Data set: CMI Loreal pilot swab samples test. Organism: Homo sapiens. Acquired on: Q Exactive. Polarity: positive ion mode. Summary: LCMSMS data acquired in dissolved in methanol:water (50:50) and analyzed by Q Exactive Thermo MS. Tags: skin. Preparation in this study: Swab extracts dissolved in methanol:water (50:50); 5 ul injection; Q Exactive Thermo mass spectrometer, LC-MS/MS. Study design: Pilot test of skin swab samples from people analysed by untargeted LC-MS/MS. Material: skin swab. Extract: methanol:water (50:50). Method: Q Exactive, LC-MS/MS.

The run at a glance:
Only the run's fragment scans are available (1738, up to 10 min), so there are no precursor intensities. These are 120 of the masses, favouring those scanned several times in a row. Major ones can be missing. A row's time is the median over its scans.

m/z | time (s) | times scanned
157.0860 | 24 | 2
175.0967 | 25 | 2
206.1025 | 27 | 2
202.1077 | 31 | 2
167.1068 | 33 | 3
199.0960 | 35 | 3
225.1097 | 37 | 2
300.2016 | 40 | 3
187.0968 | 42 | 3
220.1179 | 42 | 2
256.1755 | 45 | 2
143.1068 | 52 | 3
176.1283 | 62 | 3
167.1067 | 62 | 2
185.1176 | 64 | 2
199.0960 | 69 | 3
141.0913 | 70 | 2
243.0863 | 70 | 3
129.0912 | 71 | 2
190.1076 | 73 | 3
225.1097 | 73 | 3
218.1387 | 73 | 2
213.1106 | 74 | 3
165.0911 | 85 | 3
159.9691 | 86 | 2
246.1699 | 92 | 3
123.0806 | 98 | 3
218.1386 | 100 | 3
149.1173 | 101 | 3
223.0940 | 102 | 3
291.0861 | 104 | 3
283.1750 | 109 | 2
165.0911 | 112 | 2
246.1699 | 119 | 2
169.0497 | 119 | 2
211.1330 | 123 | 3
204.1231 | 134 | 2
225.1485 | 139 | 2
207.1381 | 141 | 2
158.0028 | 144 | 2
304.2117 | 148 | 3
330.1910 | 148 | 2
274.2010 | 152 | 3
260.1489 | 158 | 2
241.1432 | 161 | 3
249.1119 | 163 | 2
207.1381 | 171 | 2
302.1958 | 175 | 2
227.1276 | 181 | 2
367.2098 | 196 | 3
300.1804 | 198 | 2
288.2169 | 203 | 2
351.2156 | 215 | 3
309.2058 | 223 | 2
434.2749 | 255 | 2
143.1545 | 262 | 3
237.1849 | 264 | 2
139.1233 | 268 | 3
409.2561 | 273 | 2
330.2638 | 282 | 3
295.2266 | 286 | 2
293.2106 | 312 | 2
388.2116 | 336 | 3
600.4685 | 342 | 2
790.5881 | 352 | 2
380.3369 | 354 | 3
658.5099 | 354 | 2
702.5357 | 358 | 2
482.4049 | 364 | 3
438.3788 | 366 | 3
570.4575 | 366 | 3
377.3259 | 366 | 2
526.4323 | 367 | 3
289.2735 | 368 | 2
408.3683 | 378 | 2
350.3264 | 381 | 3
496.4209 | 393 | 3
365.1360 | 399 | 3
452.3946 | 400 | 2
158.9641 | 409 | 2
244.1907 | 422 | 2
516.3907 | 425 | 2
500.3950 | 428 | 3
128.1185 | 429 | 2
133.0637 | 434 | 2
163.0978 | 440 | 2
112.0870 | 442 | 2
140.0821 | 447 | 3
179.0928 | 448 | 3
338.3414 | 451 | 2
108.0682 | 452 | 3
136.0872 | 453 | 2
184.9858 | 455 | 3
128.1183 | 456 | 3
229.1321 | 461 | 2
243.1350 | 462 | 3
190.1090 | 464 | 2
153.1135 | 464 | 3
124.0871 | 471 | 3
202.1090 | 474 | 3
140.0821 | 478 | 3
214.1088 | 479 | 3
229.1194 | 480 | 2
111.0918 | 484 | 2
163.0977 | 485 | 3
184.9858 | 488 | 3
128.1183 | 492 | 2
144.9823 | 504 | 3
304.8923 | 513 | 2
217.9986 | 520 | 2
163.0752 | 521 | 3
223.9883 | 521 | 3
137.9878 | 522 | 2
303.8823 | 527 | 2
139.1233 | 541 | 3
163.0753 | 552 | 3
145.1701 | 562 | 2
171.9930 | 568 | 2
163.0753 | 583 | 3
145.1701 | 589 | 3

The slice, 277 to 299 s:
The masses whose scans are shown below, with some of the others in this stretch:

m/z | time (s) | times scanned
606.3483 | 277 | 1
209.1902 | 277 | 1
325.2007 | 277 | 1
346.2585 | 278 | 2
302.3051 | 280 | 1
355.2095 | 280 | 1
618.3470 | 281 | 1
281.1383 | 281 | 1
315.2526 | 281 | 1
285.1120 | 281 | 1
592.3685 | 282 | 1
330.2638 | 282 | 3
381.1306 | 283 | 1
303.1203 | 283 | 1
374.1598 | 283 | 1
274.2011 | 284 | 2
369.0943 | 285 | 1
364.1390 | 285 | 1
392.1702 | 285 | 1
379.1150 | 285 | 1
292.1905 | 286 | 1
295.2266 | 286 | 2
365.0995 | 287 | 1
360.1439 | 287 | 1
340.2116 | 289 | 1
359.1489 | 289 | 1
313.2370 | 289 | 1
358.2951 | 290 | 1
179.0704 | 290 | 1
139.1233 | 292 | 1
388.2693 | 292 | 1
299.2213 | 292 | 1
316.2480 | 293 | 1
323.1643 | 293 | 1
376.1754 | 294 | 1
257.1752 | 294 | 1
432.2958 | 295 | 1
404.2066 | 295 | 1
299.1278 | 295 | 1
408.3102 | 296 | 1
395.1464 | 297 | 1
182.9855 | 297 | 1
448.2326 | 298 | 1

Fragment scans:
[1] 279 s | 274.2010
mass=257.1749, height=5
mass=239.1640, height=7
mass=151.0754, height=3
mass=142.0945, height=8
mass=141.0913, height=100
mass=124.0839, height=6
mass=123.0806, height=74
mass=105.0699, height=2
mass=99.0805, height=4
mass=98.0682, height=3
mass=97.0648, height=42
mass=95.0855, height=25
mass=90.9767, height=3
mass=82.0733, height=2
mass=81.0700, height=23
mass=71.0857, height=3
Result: Likely formula C14H24O4 ([M+NH4]+, ion C14H28NO4+). Estimated probability 0.99.
Peak assignments: 81.0700 = C6H9+ | 95.0855 = C7H11+ | 97.0648 = C6H9O+ | 123.0806 = C8H11O+ | 141.0913 = C8H13O2+ | 239.1640 = C14H23O3+ (H2O + NH3 lost) | 257.1749 = C14H25O4+ (NH3 lost)

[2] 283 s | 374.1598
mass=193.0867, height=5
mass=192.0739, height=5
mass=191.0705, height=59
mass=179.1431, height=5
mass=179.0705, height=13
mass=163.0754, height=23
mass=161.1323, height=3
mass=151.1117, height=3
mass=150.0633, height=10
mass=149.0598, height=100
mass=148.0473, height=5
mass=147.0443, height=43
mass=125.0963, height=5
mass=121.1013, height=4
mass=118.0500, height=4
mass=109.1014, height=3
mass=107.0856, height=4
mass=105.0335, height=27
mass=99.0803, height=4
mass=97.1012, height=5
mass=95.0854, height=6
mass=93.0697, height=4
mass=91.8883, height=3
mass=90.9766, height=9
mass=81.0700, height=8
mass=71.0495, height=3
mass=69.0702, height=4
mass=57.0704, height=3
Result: Likely formula C20H20O6 ([M+NH4]+, ion C20H24NO6+). Estimated probability 0.92.
Peak assignments: 81.0700 = C6H9+ | 93.0697 = C7H9+ | 95.0854 = C7H11+ | 97.1012 = C7H13+ | 105.0335 = C7H5O+ | 107.0856 = C8H11+ | 125.0963 = C8H13O+ | 147.0443 = C9H7O2+ | 149.0598 = C9H9O2+ | 163.0754 = C10H11O2+ | 179.0705 = C10H11O3+ | 179.1431 = C12H19O+ | 191.0705 = C11H11O3+ | 193.0867 = C11H13O3+

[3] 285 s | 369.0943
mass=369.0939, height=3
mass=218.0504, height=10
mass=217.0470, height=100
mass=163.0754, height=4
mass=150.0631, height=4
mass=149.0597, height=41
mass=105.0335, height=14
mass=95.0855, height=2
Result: Likely formula C18H18O7 ([M+Na]+, ion C18H18NaO7+). Another ion of the same compound would help confirm this. Estimated probability 0.93.
Peak assignments: 105.0335 = C7H5O+ | 149.0597 = C9H9O2+ | 217.0470 = C10H10NaO4+ | 369.0939 = C18H18NaO7+ precursor

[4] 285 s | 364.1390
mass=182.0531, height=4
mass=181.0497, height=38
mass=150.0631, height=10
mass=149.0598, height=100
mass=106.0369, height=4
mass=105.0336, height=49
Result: Appears at about the same time as scan 3, and together they fit one molecule, C18H18O7, as [M+Na]+ there and [M+NH4]+ here. The ion is then C18H22NO7+.
Peak assignments: 105.0336 = C7H5O+ | 149.0598 = C9H9O2+ | 181.0497 = C9H9O4+

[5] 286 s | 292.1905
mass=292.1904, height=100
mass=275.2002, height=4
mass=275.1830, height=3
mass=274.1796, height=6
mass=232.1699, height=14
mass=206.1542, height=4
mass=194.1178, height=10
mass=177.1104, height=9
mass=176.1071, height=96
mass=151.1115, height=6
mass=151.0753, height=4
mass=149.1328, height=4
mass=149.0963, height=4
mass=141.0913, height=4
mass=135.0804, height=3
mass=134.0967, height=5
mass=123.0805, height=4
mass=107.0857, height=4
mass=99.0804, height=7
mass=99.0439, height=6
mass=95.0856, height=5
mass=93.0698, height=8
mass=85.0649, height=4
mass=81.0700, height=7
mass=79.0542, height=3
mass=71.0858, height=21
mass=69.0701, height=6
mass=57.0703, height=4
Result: Ion formula probably C17H26NO3+. Estimated probability 0.68.
Peak assignments: 69.0701 = C5H9+ | 71.0858 = C5H11+ | 81.0700 = C6H9+ | 85.0649 = C5H9O+ | 93.0698 = C7H9+ | 95.0856 = C7H11+ | 99.0439 = C5H7O2+ | 99.0804 = C6H11O+ | 107.0857 = C8H11+ | 134.0967 = C9H12N+ | 141.0913 = C8H13O2+ | 149.1328 = C11H17+ | 151.0753 = C9H11O2+ | 151.1115 = C10H15O+ | 176.1071 = C11H14NO+ | 194.1178 = C11H16NO2+ (C6H10O lost) | 206.1542 = C13H20NO+ (C4H6O2 lost) | 232.1699 = C15H22NO+ (C2H4O2 lost) | 274.1796 = C17H24NO2+ (H2O lost) | 292.1904 = C17H26NO3+ precursor

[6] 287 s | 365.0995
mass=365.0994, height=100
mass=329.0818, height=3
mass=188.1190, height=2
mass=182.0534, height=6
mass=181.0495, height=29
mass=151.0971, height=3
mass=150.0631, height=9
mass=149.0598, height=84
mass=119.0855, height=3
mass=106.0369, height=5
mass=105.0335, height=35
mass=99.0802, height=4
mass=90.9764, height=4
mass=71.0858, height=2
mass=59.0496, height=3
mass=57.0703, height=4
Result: Likely formula C19H18O6 ([M+Na]+, ion C19H18NaO6+). Another ion of the same compound would help confirm this. Estimated probability 0.92.
Peak assignments: 57.0703 = C4H9+ | 99.0802 = C6H11O+ | 105.0335 = C7H5O+ | 149.0598 = C9H9O2+ | 181.0495 = C9H9O4+ | 365.0994 = C19H18NaO6+ precursor

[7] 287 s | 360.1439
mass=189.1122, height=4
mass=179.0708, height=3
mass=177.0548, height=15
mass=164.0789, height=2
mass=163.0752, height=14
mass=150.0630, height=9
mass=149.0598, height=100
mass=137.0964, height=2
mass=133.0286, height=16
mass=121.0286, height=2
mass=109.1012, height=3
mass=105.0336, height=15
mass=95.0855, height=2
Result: Appears at about the same time as scan 6, and the two masses fit one molecule, C19H18O6, as [M+Na]+ there and [M+NH4]+ here. So this ion is probably C19H22NO6+.
Peak assignments: 105.0336 = C7H5O+ | 133.0286 = C8H5O2+ | 149.0598 = C9H9O2+ | 163.0752 = C10H11O2+ | 177.0548 = C10H9O3+
Candidates for C19H18O6 [M+NH4]+, with the chance of each: 2-[2-(2-oxo-2-phenylacetyl)oxyethoxy]ethyl benzoate, O=C(OCCOCCOC(=O)c1ccccc1)C(=O)c1ccccc1 (10%) | O=Cc1ccc(C(=O)OCCOCCOC(=O)c2ccccc2)cc1 (in silico) (4%) | other (86%)

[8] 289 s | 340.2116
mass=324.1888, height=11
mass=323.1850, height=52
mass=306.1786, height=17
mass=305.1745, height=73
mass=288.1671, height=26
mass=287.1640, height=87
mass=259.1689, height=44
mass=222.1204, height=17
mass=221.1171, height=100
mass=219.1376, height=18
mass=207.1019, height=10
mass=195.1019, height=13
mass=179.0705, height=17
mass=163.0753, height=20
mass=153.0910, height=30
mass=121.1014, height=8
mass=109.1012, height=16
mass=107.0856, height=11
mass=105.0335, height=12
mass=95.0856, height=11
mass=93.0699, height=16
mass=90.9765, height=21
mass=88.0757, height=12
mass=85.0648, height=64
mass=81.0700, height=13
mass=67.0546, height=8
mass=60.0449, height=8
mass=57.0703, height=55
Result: Composition C18H30NO5+; not identified further. Estimated probability 0.99.
Peak assignments: 57.0703 = C4H9+ | 67.0546 = C5H7+ | 81.0700 = C6H9+ | 85.0648 = C5H9O+ | 93.0699 = C7H9+ | 95.0856 = C7H11+ | 105.0335 = C7H5O+ | 107.0856 = C8H11+ | 109.1012 = C8H13+ | 121.1014 = C9H13+ | 153.0910 = C9H13O2+ | 163.0753 = C10H11O2+ | 179.0705 = C10H11O3+ | 195.1019 = C11H15O3+ | 207.1019 = C12H15O3+ | 219.1376 = C14H19O2+ | 221.1171 = C13H17O3+ | 259.1689 = C17H23O2+ | 287.1640 = C18H23O3+ (2 H2O + NH3 lost) | 305.1745 = C18H25O4+ (H2O + NH3 lost) | 323.1850 = C18H27O5+ (NH3 lost)

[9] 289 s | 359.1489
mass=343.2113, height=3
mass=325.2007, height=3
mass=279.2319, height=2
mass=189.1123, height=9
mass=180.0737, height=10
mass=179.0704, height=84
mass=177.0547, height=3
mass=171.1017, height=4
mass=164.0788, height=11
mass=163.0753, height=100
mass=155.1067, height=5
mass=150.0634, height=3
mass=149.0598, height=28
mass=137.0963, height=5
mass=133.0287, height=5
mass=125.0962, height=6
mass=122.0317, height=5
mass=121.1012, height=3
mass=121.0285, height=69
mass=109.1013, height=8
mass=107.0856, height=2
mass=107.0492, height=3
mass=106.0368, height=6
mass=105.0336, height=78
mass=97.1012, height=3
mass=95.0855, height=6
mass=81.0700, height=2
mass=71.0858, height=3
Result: Likely formula C20H22O6 ([M+H]+, ion C20H23O6+). Estimated probability 0.99. Likely class: Benzene and substituted derivatives.
Peak assignments: 95.0855 = C7H11+ | 105.0336 = C7H5O+ | 109.1013 = C8H13+ | 121.0285 = C7H5O2+ | 125.0962 = C8H13O+ | 133.0287 = C8H5O2+ | 137.0963 = C9H13O+ | 149.0598 = C9H9O2+ | 155.1067 = C9H15O2+ | 163.0753 = C10H11O2+ | 171.1017 = C9H15O3+ | 179.0704 = C10H11O3+ | 189.1123 = C9H17O4+

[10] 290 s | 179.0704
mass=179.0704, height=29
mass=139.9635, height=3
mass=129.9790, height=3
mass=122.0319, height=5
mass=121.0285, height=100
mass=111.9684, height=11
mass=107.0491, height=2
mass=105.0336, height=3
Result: Ion formula probably C10H11O3+. Estimated probability 0.83.
Peak assignments: 121.0285 = C7H5O2+ (C3H6O lost) | 179.0704 = C10H11O3+ precursor

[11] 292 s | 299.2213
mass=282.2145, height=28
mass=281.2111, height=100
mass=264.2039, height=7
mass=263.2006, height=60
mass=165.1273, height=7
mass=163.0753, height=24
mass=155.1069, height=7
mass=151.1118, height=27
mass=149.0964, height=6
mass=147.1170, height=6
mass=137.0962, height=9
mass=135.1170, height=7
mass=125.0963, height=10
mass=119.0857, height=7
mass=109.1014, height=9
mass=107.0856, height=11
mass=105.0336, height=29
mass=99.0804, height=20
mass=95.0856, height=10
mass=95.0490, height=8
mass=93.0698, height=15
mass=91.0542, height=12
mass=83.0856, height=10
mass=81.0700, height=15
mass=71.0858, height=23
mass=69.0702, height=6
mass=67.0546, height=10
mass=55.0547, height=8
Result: Likely formula C17H30O4 ([M+H]+, ion C17H31O4+). Estimated probability 0.85.
Peak assignments: 55.0547 = C4H7+ | 67.0546 = C5H7+ | 69.0702 = C5H9+ | 71.0858 = C5H11+ | 81.0700 = C6H9+ | 83.0856 = C6H11+ | 91.0542 = C7H7+ | 93.0698 = C7H9+ | 95.0490 = C6H7O+ | 95.0856 = C7H11+ | 99.0804 = C6H11O+ | 105.0336 = C7H5O+ | 107.0856 = C8H11+ | 109.1014 = C8H13+ | 119.0857 = C9H11+ | 125.0963 = C8H13O+ | 135.1170 = C10H15+ | 137.0962 = C9H13O+ | 147.1170 = C11H15+ | 149.0964 = C10H13O+ | 151.1118 = C10H15O+ | 155.1069 = C9H15O2+ | 163.0753 = C10H11O2+ | 165.1273 = C11H17O+ | 263.2006 = C17H27O2+ (2 H2O lost) | 281.2111 = C17H29O3+ (H2O lost)

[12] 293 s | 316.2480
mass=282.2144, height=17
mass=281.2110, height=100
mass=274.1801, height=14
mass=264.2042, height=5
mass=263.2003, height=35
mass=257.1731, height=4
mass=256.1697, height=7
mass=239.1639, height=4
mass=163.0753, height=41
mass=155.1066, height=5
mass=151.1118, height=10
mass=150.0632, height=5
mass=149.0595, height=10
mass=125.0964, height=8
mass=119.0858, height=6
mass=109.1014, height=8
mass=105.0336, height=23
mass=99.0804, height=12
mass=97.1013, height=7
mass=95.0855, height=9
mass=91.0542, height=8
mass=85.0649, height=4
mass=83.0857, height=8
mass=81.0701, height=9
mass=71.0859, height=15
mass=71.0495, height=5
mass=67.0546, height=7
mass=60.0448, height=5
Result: Appears at about the same time as scan 11, and the two masses fit one molecule, C17H30O4, as [M+H]+ there and [M+NH4]+ here. So this ion is probably C17H34NO4+.
Peak assignments: 67.0546 = C5H7+ | 71.0495 = C4H7O+ | 71.0859 = C5H11+ | 81.0701 = C6H9+ | 83.0857 = C6H11+ | 85.0649 = C5H9O+ | 91.0542 = C7H7+ | 95.0855 = C7H11+ | 97.1013 = C7H13+ | 99.0804 = C6H11O+ | 105.0336 = C7H5O+ | 109.1014 = C8H13+ | 119.0858 = C9H11+ | 125.0964 = C8H13O+ | 149.0595 = C9H9O2+ | 151.1118 = C10H15O+ | 155.1066 = C9H15O2+ | 163.0753 = C10H11O2+ | 239.1639 = C14H23O3+ | 263.2003 = C17H27O2+ (2 H2O + NH3 lost) | 281.2110 = C17H29O3+ (H2O + NH3 lost)

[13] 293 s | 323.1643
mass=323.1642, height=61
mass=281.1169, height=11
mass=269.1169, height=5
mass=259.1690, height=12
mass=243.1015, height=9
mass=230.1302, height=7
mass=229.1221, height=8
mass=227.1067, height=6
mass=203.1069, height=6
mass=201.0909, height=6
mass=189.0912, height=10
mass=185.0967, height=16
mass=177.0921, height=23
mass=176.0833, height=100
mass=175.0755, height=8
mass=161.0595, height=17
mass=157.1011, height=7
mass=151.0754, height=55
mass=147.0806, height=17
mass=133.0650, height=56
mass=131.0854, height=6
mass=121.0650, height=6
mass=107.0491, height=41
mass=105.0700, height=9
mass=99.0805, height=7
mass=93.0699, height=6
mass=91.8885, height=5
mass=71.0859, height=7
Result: Formula only (level 4): ion C21H23O3+; adduct uncertain.
Peak assignments: 71.0859 = C5H11+ | 93.0699 = C7H9+ | 99.0805 = C6H11O+ | 105.0700 = C8H9+ | 107.0491 = C7H7O+ | 121.0650 = C8H9O+ | 131.0854 = C10H11+ | 133.0650 = C9H9O+ | 147.0806 = C10H11O+ | 151.0754 = C9H11O2+ | 157.1011 = C12H13+ | 161.0595 = C10H9O2+ | 175.0755 = C11H11O2+ | 176.0833 = C11H12O2+• | 177.0921 = C11H13O2+ | 185.0967 = C13H13O+ | 189.0912 = C12H13O2+ | 201.0909 = C13H13O2+ | 203.1069 = C13H15O2+ | 227.1067 = C15H15O2+ (C6H8O lost) | 229.1221 = C15H17O2+ (C6H6O lost) | 243.1015 = C15H15O3+ (C6H8 lost) | 269.1169 = C17H17O3+ (C4H6 lost) | 281.1169 = C18H17O3+ (C3H6 lost) | 323.1642 = C21H23O3+ precursor

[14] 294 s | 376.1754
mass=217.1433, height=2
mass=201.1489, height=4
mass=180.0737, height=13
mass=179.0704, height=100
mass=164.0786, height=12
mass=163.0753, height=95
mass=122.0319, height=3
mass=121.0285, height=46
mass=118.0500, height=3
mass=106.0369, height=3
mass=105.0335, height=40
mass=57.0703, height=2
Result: Likely formula C20H22O6 ([M+NH4]+, ion C20H26NO6+). Estimated probability 0.99.
Peak assignments: 105.0335 = C7H5O+ | 121.0285 = C7H5O2+ | 163.0753 = C10H11O2+ | 179.0704 = C10H11O3+

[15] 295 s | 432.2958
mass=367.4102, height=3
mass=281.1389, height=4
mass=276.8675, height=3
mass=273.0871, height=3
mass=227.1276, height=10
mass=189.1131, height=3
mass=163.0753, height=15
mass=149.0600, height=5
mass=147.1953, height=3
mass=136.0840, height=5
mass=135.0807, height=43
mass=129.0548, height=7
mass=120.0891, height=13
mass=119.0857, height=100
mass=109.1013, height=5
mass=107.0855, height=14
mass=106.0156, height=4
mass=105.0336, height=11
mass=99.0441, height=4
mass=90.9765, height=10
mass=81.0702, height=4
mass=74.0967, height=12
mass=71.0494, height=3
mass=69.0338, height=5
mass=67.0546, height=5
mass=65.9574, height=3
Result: Ion formula probably C22H42NO7+. Estimated probability 0.51.
Peak assignments: 67.0546 = C5H7+ | 69.0338 = C4H5O+ | 81.0702 = C6H9+ | 99.0441 = C5H7O2+ | 105.0336 = C7H5O+ | 107.0855 = C8H11+ | 109.1013 = C8H13+ | 119.0857 = C9H11+ | 129.0548 = C6H9O3+ | 135.0807 = C9H11O+ | 149.0600 = C9H9O2+ | 163.0753 = C10H11O2+ | 227.1276 = C12H19O4+

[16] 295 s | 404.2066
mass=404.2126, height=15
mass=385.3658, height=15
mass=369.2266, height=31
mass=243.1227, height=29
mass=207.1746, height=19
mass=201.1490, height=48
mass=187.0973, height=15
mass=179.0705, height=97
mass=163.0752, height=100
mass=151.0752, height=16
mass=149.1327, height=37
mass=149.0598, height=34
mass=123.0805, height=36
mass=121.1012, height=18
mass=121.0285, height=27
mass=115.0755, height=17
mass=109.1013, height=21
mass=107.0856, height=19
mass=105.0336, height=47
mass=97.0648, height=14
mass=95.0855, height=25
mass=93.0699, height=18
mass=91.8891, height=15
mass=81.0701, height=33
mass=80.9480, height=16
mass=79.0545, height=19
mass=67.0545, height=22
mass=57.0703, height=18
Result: Composition C22H30NO6+; not identified further. Estimated probability 0.99.
Peak assignments: 57.0703 = C4H9+ | 67.0545 = C5H7+ | 79.0545 = C6H7+ | 81.0701 = C6H9+ | 93.0699 = C7H9+ | 95.0855 = C7H11+ | 97.0648 = C6H9O+ | 105.0336 = C7H5O+ | 107.0856 = C8H11+ | 109.1013 = C8H13+ | 115.0755 = C6H11O2+ | 121.0285 = C7H5O2+ | 121.1012 = C9H13+ | 123.0805 = C8H11O+ | 149.0598 = C9H9O2+ | 149.1327 = C11H17+ | 151.0752 = C9H11O2+ | 163.0752 = C10H11O2+ | 179.0705 = C10H11O3+ | 187.0973 = C9H15O4+ | 201.1490 = C11H21O3+ | 207.1746 = C14H23O+ | 243.1227 = C12H19O5+

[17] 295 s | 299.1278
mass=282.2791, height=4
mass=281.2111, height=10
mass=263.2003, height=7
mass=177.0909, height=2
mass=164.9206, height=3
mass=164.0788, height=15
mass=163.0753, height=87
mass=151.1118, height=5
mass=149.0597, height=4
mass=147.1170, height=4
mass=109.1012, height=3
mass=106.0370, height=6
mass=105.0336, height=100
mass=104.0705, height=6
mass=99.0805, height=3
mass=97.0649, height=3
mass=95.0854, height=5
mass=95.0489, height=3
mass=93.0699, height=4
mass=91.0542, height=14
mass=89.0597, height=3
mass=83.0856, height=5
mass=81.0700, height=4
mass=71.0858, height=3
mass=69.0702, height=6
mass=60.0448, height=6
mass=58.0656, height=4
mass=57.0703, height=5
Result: Likely formula C18H18O4 ([M+H]+, ion C18H19O4+). Estimated probability 0.95.
Peak assignments: 57.0703 = C4H9+ | 69.0702 = C5H9+ | 81.0700 = C6H9+ | 83.0856 = C6H11+ | 91.0542 = C7H7+ | 95.0854 = C7H11+ | 105.0336 = C7H5O+ | 149.0597 = C9H9O2+ | 151.1118 = C10H15O+ | 163.0753 = C10H11O2+

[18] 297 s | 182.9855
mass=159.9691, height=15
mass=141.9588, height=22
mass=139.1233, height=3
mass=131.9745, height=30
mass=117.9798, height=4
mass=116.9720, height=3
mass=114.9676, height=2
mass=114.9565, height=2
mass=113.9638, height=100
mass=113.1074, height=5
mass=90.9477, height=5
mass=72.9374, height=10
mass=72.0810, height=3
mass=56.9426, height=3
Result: Reads as inorganic or metal-containing ion. Estimated probability 0.80.

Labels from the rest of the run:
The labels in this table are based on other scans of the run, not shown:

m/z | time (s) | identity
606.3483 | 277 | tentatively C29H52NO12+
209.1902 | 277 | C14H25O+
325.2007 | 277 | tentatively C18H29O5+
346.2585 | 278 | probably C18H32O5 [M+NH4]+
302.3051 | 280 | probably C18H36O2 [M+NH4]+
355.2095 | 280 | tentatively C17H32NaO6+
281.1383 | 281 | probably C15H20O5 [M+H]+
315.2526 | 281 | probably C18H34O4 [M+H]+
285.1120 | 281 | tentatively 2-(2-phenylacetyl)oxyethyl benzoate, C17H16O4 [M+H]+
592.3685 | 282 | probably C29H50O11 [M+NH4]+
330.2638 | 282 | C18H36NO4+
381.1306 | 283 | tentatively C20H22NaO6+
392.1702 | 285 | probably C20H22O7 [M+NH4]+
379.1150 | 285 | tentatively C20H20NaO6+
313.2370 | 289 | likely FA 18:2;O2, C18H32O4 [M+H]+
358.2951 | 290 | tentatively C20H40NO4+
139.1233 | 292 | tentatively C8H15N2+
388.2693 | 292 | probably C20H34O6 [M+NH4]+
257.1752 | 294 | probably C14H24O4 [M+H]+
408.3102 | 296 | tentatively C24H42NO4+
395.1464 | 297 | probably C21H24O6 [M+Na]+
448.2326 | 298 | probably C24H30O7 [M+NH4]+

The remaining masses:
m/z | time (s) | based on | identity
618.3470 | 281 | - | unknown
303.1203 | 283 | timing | probably [M+Na]+ of the molecule that gives 281.1383 (C15H20O5)
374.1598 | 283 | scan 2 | probably C20H20O6 [M+NH4]+
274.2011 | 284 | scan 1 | probably C14H24O4 [M+NH4]+
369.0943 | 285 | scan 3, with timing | probably [M+Na]+ of the molecule that gives 364.1390 (C18H18O7)
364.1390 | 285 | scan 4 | probably C18H18O7 [M+NH4]+
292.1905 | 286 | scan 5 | tentatively C17H26NO3+
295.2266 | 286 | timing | probably [M+H-H2O]+ of the molecule that gives 313.2370 (likely FA 18:2;O2)
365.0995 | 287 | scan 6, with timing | probably [M+Na]+ of the molecule that gives 360.1439 (C19H18O6)
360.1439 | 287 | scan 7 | probably C19H18O6 [M+NH4]+
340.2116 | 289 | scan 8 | C18H30NO5+
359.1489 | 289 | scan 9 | probably C20H22O6 [M+H]+
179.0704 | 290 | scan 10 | tentatively C10H11O3+
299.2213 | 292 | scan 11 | probably C17H30O4 [M+H]+
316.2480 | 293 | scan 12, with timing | probably [M+NH4]+ of the molecule that gives 299.2213 (C17H30O4)
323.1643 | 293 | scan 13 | C21H23O3+
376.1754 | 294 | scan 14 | probably C20H22O6 [M+NH4]+
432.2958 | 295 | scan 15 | tentatively C22H42NO7+
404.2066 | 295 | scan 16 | C22H30NO6+
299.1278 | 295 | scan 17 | probably C18H18O4 [M+H]+
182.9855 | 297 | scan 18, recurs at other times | probably an inorganic or metal-containing ion (perhaps background, or a peak's tail)

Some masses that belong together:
- At 281 s, 2 masses probably come from one molecule, C15H20O5: 281.1383 [M+H]+ and 303.1203 [M+Na]+.
- At 285 s, 2 masses probably come from one molecule, C18H18O7: 364.1390 [M+NH4]+ and 369.0943 [M+Na]+.
- At 287 s, 2 masses probably come from one molecule, C19H18O6: 360.1439 [M+NH4]+ and 365.0995 [M+Na]+.
- At 289 s, 2 masses probably come from one molecule, likely FA 18:2;O2 (C18H32O4): 313.2370 [M+H]+ and 295.2266 [M+H-H2O]+.
- At 292 s, 2 masses probably come from one molecule, C17H30O4: 299.2213 [M+H]+ and 316.2480 [M+NH4]+.